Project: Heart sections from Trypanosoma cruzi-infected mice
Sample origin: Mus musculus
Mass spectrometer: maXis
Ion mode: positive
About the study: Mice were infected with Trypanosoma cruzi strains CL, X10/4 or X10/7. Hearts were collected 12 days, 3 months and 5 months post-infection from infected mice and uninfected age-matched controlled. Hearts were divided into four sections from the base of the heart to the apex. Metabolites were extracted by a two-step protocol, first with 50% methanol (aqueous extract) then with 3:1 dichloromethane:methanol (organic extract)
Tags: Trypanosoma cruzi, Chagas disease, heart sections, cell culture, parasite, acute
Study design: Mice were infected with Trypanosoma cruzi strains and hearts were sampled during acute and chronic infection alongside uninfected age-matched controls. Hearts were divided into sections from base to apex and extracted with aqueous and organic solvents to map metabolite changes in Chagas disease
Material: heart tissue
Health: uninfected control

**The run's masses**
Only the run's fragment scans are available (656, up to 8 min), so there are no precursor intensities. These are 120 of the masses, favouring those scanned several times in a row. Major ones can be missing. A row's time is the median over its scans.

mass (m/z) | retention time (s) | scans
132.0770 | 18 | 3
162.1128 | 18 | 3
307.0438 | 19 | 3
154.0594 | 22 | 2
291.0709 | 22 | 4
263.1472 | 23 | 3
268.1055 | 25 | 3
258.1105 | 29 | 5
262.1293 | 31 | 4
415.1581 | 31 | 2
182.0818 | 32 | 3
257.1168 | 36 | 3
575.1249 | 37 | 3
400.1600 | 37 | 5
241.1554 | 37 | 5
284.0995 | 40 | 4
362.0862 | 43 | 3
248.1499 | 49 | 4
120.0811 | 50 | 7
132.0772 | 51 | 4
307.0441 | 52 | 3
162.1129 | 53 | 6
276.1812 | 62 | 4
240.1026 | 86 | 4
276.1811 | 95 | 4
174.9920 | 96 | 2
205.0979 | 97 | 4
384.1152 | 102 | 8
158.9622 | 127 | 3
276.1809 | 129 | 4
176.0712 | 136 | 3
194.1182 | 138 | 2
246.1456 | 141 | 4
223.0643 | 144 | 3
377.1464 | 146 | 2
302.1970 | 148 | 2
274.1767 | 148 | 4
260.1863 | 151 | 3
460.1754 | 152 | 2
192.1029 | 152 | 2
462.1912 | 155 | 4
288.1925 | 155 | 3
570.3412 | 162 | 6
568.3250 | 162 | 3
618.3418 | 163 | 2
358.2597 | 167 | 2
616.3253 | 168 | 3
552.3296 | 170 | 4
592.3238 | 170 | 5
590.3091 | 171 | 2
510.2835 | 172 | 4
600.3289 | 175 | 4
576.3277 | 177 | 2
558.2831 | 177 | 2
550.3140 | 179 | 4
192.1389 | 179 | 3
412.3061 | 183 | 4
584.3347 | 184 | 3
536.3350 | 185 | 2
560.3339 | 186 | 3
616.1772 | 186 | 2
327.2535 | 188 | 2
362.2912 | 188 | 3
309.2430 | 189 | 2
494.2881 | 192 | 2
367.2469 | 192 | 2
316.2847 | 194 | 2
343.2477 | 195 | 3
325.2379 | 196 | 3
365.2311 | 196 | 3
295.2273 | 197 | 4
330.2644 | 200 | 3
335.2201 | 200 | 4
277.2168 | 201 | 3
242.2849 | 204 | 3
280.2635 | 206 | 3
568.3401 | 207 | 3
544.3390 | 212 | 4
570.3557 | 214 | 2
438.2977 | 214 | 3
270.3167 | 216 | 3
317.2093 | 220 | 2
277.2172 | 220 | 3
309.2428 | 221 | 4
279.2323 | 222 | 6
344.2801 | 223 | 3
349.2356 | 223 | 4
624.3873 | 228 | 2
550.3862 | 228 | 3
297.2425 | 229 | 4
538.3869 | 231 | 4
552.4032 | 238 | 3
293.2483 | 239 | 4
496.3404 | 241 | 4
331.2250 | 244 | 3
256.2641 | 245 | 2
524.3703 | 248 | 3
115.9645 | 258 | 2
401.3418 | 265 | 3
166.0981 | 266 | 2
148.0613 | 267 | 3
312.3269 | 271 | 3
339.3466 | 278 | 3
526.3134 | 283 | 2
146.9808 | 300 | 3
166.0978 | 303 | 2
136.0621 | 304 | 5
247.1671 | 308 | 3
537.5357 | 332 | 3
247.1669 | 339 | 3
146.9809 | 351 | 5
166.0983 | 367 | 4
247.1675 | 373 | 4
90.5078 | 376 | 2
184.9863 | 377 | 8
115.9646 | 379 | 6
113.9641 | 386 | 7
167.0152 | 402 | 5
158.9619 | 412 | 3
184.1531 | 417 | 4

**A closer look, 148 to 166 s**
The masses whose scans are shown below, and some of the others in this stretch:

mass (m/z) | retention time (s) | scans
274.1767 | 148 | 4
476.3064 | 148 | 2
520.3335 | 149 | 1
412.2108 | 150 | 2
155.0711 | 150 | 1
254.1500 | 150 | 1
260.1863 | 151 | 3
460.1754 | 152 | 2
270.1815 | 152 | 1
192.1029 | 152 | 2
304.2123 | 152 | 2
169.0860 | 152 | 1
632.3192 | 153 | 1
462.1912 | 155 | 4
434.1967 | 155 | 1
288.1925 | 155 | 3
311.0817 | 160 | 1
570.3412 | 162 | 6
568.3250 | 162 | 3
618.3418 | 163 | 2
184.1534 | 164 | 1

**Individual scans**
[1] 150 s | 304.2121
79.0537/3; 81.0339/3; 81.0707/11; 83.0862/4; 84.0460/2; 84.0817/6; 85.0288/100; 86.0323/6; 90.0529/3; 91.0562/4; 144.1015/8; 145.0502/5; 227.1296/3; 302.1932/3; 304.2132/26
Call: acylcarnitine; CAR 8:0;O; C15H29NO5; [M+H]+.
Peak formulas, by exact mass: 304.2132 = C15H30NO5+ (precursor) | 145.0502 = C6H9O4+ loss of C9H21NO | 144.1015 = C7H14NO2+ loss of C8H16O3 | 85.0288 = C4H5O2+ | 84.0817 = C5H10N+ | 83.0862 = C6H11+ | 81.0707 = C6H9+

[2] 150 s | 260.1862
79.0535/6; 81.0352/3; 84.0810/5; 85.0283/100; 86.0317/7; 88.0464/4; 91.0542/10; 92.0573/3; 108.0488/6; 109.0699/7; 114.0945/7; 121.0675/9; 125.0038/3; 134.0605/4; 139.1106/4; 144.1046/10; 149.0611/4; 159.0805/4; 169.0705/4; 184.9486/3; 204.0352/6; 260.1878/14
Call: Composition C13H26NO4+; not identified further. (p = 0.99). Class: Fatty Acyls.
Peak formulas, by exact mass: 260.1878 = C13H26NO4+ (precursor) | 134.0605 = C8H8NO+ | 91.0542 = C7H7+ | 85.0283 = C4H5O2+ loss of C9H21NO2 | 84.0810 = C5H10N+ loss of C8H16O4 | 79.0535 = C6H7+

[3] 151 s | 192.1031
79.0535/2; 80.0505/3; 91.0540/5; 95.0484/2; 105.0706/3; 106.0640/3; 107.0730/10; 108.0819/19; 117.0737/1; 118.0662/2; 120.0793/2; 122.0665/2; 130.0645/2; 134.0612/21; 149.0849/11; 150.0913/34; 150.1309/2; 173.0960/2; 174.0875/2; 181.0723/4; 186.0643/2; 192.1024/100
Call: Composition C11H14NO2+; not identified further. (p = 1.00). Class: Pyridines and derivatives.
Peak formulas, by exact mass: 192.1024 = C11H14NO2+ (precursor) | 150.0913 = C9H12NO+ loss of C2H2O | 134.0612 = C8H8NO+ loss of C3H6O | 130.0645 = C9H8N+ loss of C2H6O2 | 118.0662 = C8H8N+ loss of C3H6O2 | 108.0819 = C7H10N+ loss of C4H4O2 | 105.0706 = C8H9+ loss of C3H5NO2 | 95.0484 = C6H7O+ loss of C5H7NO | 91.0540 = C7H7+ loss of C4H7NO2 | 80.0505 = C5H6N+ loss of C6H8O2 | 79.0535 = C6H7+ loss of C5H7NO2

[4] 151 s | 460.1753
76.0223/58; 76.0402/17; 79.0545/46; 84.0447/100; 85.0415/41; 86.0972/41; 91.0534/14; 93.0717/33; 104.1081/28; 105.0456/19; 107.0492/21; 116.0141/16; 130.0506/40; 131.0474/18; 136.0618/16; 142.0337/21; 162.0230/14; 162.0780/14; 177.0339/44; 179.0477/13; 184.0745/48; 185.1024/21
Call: Fragments with one fitting formula: 130.0506 C5H8NO3+, 104.1081 C5H14NO+, 86.0972 C5H12N+, 84.0447 C4H6NO+, 79.0545 C6H7+, 76.0402 C2H6NO2+. Often a marker: 104.1081 (choline), 84.0447 (glutamate or glutamine fragment); isomers are possible.

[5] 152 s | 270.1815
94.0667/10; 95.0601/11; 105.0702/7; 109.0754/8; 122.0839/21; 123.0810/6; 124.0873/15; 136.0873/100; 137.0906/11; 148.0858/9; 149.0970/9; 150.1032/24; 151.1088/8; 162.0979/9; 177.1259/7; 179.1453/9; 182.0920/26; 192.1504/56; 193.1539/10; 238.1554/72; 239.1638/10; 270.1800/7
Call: Likely formula C13H23N3O3 ([M+H]+, ion C13H24N3O3+). (p = 0.81).
Peak formulas, by exact mass: 270.1800 = C13H24N3O3+ (precursor) | 238.1554 = C12H20N3O2+ loss of CH4O | 192.1504 = C11H18N3+ loss of C2H6O3 | 182.0920 = C8H12N3O2+ loss of C5H12O | 150.1032 = C8H12N3+ loss of C5H12O3 | 149.0970 = C10H13O+ loss of C3H11N3O2 | 136.0873 = C7H10N3+ loss of C6H14O3 | 124.0873 = C6H10N3+ loss of C7H14O3 | 123.0810 = C8H11O+ loss of C5H13N3O2 | 109.0754 = C6H9N2+ loss of C7H15NO3 | 105.0702 = C8H9+ loss of C5H15N3O3 | 95.0601 = C5H7N2+ loss of C8H17NO3 | 94.0667 = C6H8N+ loss of C7H16N2O3

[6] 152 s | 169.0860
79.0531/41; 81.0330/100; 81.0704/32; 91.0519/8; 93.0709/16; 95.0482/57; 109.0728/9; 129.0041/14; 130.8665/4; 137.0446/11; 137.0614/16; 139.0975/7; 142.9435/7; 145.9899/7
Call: Likely formula C9H12O3 ([M+H]+, ion C9H13O3+). (p = 0.84).
Peak formulas, by exact mass: 137.0614 = C8H9O2+ loss of CH4O | 95.0482 = C6H7O+ loss of C3H6O2 | 93.0709 = C7H9+ loss of C2H4O3 | 81.0704 = C6H9+ loss of C3H4O3 | 81.0330 = C5H5O+ loss of C4H8O2

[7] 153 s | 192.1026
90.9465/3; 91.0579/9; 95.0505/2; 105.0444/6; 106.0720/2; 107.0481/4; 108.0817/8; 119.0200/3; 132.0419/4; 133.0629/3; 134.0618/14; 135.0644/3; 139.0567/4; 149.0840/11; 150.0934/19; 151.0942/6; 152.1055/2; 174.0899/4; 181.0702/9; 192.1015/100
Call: Composition C11H14NO2+; not identified further.

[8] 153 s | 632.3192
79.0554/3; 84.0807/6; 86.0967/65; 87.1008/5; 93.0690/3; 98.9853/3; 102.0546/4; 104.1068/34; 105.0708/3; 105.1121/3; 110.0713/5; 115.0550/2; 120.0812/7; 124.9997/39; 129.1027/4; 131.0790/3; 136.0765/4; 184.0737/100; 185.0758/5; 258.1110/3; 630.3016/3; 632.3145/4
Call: Fragments with one fitting formula: 120.0812 C8H10N+, 104.1068 C5H14NO+, 86.0967 C5H12N+, 84.0807 C5H10N+. Often a marker: 104.1068 (choline); isomers are possible.

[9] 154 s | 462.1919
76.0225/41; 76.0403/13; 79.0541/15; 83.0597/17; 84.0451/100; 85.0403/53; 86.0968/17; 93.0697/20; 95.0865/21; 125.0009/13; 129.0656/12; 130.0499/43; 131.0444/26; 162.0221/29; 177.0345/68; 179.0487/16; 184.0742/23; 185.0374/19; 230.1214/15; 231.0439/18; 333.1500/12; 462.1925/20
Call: Likely formula C19H31N3O8S ([M+H]+, ion C19H32N3O8S+). (p = 0.78). Class: Carboxylic acids and derivatives.
Peak formulas, by exact mass: 462.1925 = C19H32N3O8S+ (precursor) | 333.1500 = C14H25N2O5S+ loss of C5H7NO3 | 230.1214 = C11H20NO2S+ | 185.0374 = C7H9N2O2S+ | 162.0221 = C5H8NO3S+ | 131.0444 = C4H7N2O3+ | 130.0499 = C5H8NO3+ | 129.0656 = C5H9N2O2+ | 95.0865 = C7H11+ | 93.0697 = C7H9+ | 86.0968 = C5H12N+ | 85.0403 = C3H5N2O+ | 84.0451 = C4H6NO+ | 83.0597 = C4H7N2+ | 79.0541 = C6H7+ | 76.0403 = C2H6NO2+ | 76.0225 = C2H6NS+

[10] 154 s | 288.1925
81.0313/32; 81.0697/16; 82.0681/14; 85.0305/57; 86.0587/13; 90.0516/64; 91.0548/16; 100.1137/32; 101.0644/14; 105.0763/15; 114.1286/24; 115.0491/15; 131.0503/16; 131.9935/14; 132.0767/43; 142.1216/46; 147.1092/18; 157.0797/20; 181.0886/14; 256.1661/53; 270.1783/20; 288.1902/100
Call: Best ion formula, uncertain: C13H26N3O4+. Another ion of the same compound would help confirm this.

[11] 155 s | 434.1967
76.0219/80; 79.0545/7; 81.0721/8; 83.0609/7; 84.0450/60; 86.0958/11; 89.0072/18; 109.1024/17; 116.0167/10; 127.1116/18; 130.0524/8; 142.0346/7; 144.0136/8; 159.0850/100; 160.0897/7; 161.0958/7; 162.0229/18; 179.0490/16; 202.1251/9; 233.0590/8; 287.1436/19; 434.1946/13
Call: Likely formula C18H31N3O7S ([M+H]+, ion C18H32N3O7S+). (p = 0.97). Class: Carboxylic acids and derivatives.
Candidates for C18H31N3O7S [M+H]+, with the chance of each: CCCCCC(=O)CCSCC(NC(=O)CCC(N)C(=O)O)C(=O)NCC(=O)O (in silico) 15% | CCCCCC(CC=O)SCC(NC(=O)CCC(N)C(=O)O)C(=O)NCC(=O)O 11% | something else 74%
Peak formulas, by exact mass: 434.1946 = C18H32N3O7S+ (precursor) | 287.1436 = C13H23N2O3S+ loss of C5H9NO4 | 202.1251 = C10H20NOS+ | 162.0229 = C5H8NO3S+ | 161.0958 = C11H13O+ | 159.0850 = C8H15OS+ | 142.0346 = C2H8NO6+ | 127.1116 = C8H15O+ | 116.0167 = C4H6NOS+ | 109.1024 = C8H13+ | 86.0958 = C5H12N+ | 84.0450 = C4H6NO+ | 83.0609 = C4H7N2+ | 79.0545 = C6H7+ | 76.0219 = C2H6NS+

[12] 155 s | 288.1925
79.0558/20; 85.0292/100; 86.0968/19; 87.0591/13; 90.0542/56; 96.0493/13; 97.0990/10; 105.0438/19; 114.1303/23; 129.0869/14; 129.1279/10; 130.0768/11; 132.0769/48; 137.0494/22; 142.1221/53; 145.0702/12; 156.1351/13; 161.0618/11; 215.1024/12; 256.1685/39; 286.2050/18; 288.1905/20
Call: Best ion formula, uncertain: C13H26N3O4+. Another ion of the same compound would help confirm this. (p = 0.79).
Peak formulas, by exact mass: 288.1905 = C13H26N3O4+ (precursor) | 256.1685 = C12H22N3O3+ loss of CH4O | 215.1024 = C9H15N2O4+ loss of C4H11N | 142.1221 = C8H16NO+ loss of C5H10N2O3 | 132.0769 = C4H10N3O2+ loss of C9H16O2 | 129.1279 = C8H17O+ loss of C5H9N3O3 | 105.0438 = C6H5N2+ | 90.0542 = C3H8NO2+ loss of C10H18N2O2 | 86.0968 = C5H12N+ | 85.0292 = C4H5O2+ | 79.0558 = C6H7+

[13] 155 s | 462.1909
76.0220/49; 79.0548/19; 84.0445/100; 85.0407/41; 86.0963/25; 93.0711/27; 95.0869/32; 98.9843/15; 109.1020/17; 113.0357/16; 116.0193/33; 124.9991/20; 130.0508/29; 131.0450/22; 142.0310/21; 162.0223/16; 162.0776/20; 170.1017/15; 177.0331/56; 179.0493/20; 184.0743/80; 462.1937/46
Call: Fragments with one fitting formula: 130.0508 C5H8NO3+, 109.1020 C8H13+, 95.0869 C7H11+, 93.0711 C7H9+, 86.0963 C5H12N+, 85.0407 C3H5N2O+, 84.0445 C4H6NO+, 79.0548 C6H7+. Often a marker: 84.0445 (glutamate or glutamine fragment); isomers are possible.

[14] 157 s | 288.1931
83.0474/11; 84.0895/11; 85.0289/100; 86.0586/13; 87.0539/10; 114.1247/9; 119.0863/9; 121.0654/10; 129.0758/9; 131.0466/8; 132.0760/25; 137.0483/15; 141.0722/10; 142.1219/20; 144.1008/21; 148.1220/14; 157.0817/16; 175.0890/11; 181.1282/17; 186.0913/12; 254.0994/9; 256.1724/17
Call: Fragments with one fitting formula: 119.0863 C9H11+, 85.0289 C4H5O2+. Candidate ion formulas, none certain: C13H26N3O4+, score 0.12.

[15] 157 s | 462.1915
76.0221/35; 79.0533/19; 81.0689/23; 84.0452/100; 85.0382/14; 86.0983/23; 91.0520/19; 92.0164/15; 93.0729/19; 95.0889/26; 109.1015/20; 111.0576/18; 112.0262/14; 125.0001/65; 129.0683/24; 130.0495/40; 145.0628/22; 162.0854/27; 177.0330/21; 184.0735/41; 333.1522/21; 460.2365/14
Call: Precursor loses C5H7NO3 to 333.1522. Fragments with one fitting formula: 109.1015 C8H13+, 84.0452 C4H6NO+. Often a marker: 84.0452 (glutamate or glutamine fragment); isomers are possible.

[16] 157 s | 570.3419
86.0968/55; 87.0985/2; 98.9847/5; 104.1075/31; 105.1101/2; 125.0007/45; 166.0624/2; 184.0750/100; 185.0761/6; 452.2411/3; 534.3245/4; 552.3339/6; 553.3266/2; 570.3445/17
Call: Fragments with one fitting formula: 104.1075 C5H14NO+, 86.0968 C5H12N+. Often a marker: 104.1075 (choline); isomers are possible.

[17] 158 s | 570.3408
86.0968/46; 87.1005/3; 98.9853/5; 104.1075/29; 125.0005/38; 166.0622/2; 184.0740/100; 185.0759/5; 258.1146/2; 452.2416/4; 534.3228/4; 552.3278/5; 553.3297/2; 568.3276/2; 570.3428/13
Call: Fragments with one fitting formula: 104.1075 C5H14NO+, 86.0968 C5H12N+. Often a marker: 104.1075 (choline); isomers are possible. Candidate ion formulas, none certain: C31H49NNaO7+, score 0.30.

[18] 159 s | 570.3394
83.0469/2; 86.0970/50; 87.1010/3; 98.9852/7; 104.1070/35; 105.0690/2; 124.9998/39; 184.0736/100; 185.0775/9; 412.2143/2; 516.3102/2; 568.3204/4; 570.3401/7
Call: Fragments with one fitting formula: 104.1070 C5H14NO+, 86.0970 C5H12N+. Often a marker: 104.1070 (choline); isomers are possible.

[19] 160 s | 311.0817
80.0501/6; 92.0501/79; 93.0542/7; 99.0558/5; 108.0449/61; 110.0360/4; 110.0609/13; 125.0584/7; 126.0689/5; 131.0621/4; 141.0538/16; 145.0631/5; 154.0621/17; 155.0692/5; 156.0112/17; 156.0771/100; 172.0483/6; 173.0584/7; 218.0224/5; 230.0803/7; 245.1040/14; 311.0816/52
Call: Sulfadimethoxine, C12H14N4O4S, [M+H]+, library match (level 2). SMILES c1(OC)nc(NS(=O)(=O)c2ccc(N)cc2)cc(OC)n1. Class: Benzenoids > Benzene and substituted derivatives.
Peak formulas, by exact mass: 311.0816 = C12H15N4O4S+ (precursor) | 245.1040 = C12H13N4O2+ loss of H2O2S | 218.0224 = C6H8N3O4S+ (piece *S(=O)(=O)Nc1cc(OC)nc(OC)n1) | 156.0771 = C6H10N3O2+ (piece *Nc1cc(OC)nc(OC)n1) | 156.0112 = C6H6NO2S+ (piece *S(=O)(=O)c1ccc(N)cc1) | 154.0621 = C6H8N3O2+ (piece *Nc1cc(OC)nc(OC)n1) | 108.0449 = C6H6NO+ | 99.0558 = C4H7N2O+ | 92.0501 = C6H6N+ (piece *c1ccc(N)cc1) | 80.0501 = C5H6N+

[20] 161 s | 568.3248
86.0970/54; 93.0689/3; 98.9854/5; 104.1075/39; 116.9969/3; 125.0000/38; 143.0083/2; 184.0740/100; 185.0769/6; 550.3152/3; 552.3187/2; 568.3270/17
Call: Tentatively the lipid PC 18:1;O2 (C26H50NO10P, [M+H]+). (p = 0.87).
Peak formulas, by exact mass: 568.3270 = C26H51NO10P+ (precursor) | 184.0740 = C5H15NO4P+ | 125.0000 = C2H6O4P+ | 104.1075 = C5H14NO+ | 98.9854 = H4O4P+ | 86.0970 = C5H12N+

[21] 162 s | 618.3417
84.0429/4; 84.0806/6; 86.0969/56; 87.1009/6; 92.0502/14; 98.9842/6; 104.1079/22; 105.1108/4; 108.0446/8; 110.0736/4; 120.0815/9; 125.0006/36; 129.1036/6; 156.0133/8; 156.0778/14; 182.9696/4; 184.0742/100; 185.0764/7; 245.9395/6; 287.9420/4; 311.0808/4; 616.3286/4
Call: Tentatively the lipid PC 22:4;O2 (C30H52NO10P, [M+H]+). (p = 0.62).
Peak formulas, by exact mass: 184.0742 = C5H15NO4P+ | 182.9696 = C3H4O7P+ | 156.0778 = C4H15NO3P+ | 125.0006 = C2H6O4P+ | 120.0815 = C8H10N+ | 108.0446 = C6H6NO+ | 104.1079 = C5H14NO+ | 98.9842 = H4O4P+ | 92.0502 = C6H6N+ | 86.0969 = C5H12N+ | 84.0806 = C5H10N+

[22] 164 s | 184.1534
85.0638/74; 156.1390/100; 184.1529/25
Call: Likely inorganic or metal-containing ion. A better scan would help confirm this. (p = 0.78)

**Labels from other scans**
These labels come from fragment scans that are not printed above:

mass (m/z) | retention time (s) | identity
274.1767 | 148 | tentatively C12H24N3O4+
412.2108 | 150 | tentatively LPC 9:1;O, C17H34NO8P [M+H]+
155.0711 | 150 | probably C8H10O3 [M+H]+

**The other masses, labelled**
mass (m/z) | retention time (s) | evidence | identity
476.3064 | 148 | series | probably a PEG-type polymer or detergent, one of a series 44.026 Da apart in neutral mass
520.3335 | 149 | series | probably a PEG-type polymer or detergent, one of a series 44.026 Da apart in neutral mass
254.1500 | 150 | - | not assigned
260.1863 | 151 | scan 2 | C13H26NO4+
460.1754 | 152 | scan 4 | not assigned
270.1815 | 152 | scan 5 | probably C13H23N3O3 [M+H]+
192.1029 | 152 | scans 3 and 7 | C11H14NO2+
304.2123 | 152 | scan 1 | CAR 8:0;O, C15H29NO5 [M+H]+
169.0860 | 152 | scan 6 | probably C9H12O3 [M+H]+
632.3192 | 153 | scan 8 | not assigned
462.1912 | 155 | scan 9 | probably C19H31N3O8S [M+H]+
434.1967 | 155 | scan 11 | probably C18H31N3O7S [M+H]+
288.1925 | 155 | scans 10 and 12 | tentatively C13H26N3O4+
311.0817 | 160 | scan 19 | putatively Sulfadimethoxine, C12H14N4O4S [M+H]+, often an added standard
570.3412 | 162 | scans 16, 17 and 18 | not assigned
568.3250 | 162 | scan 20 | tentatively PC 18:1;O2, C26H50NO10P [M+H]+
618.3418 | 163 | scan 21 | tentatively PC 22:4;O2, C30H52NO10P [M+H]+
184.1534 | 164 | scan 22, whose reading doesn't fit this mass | not assigned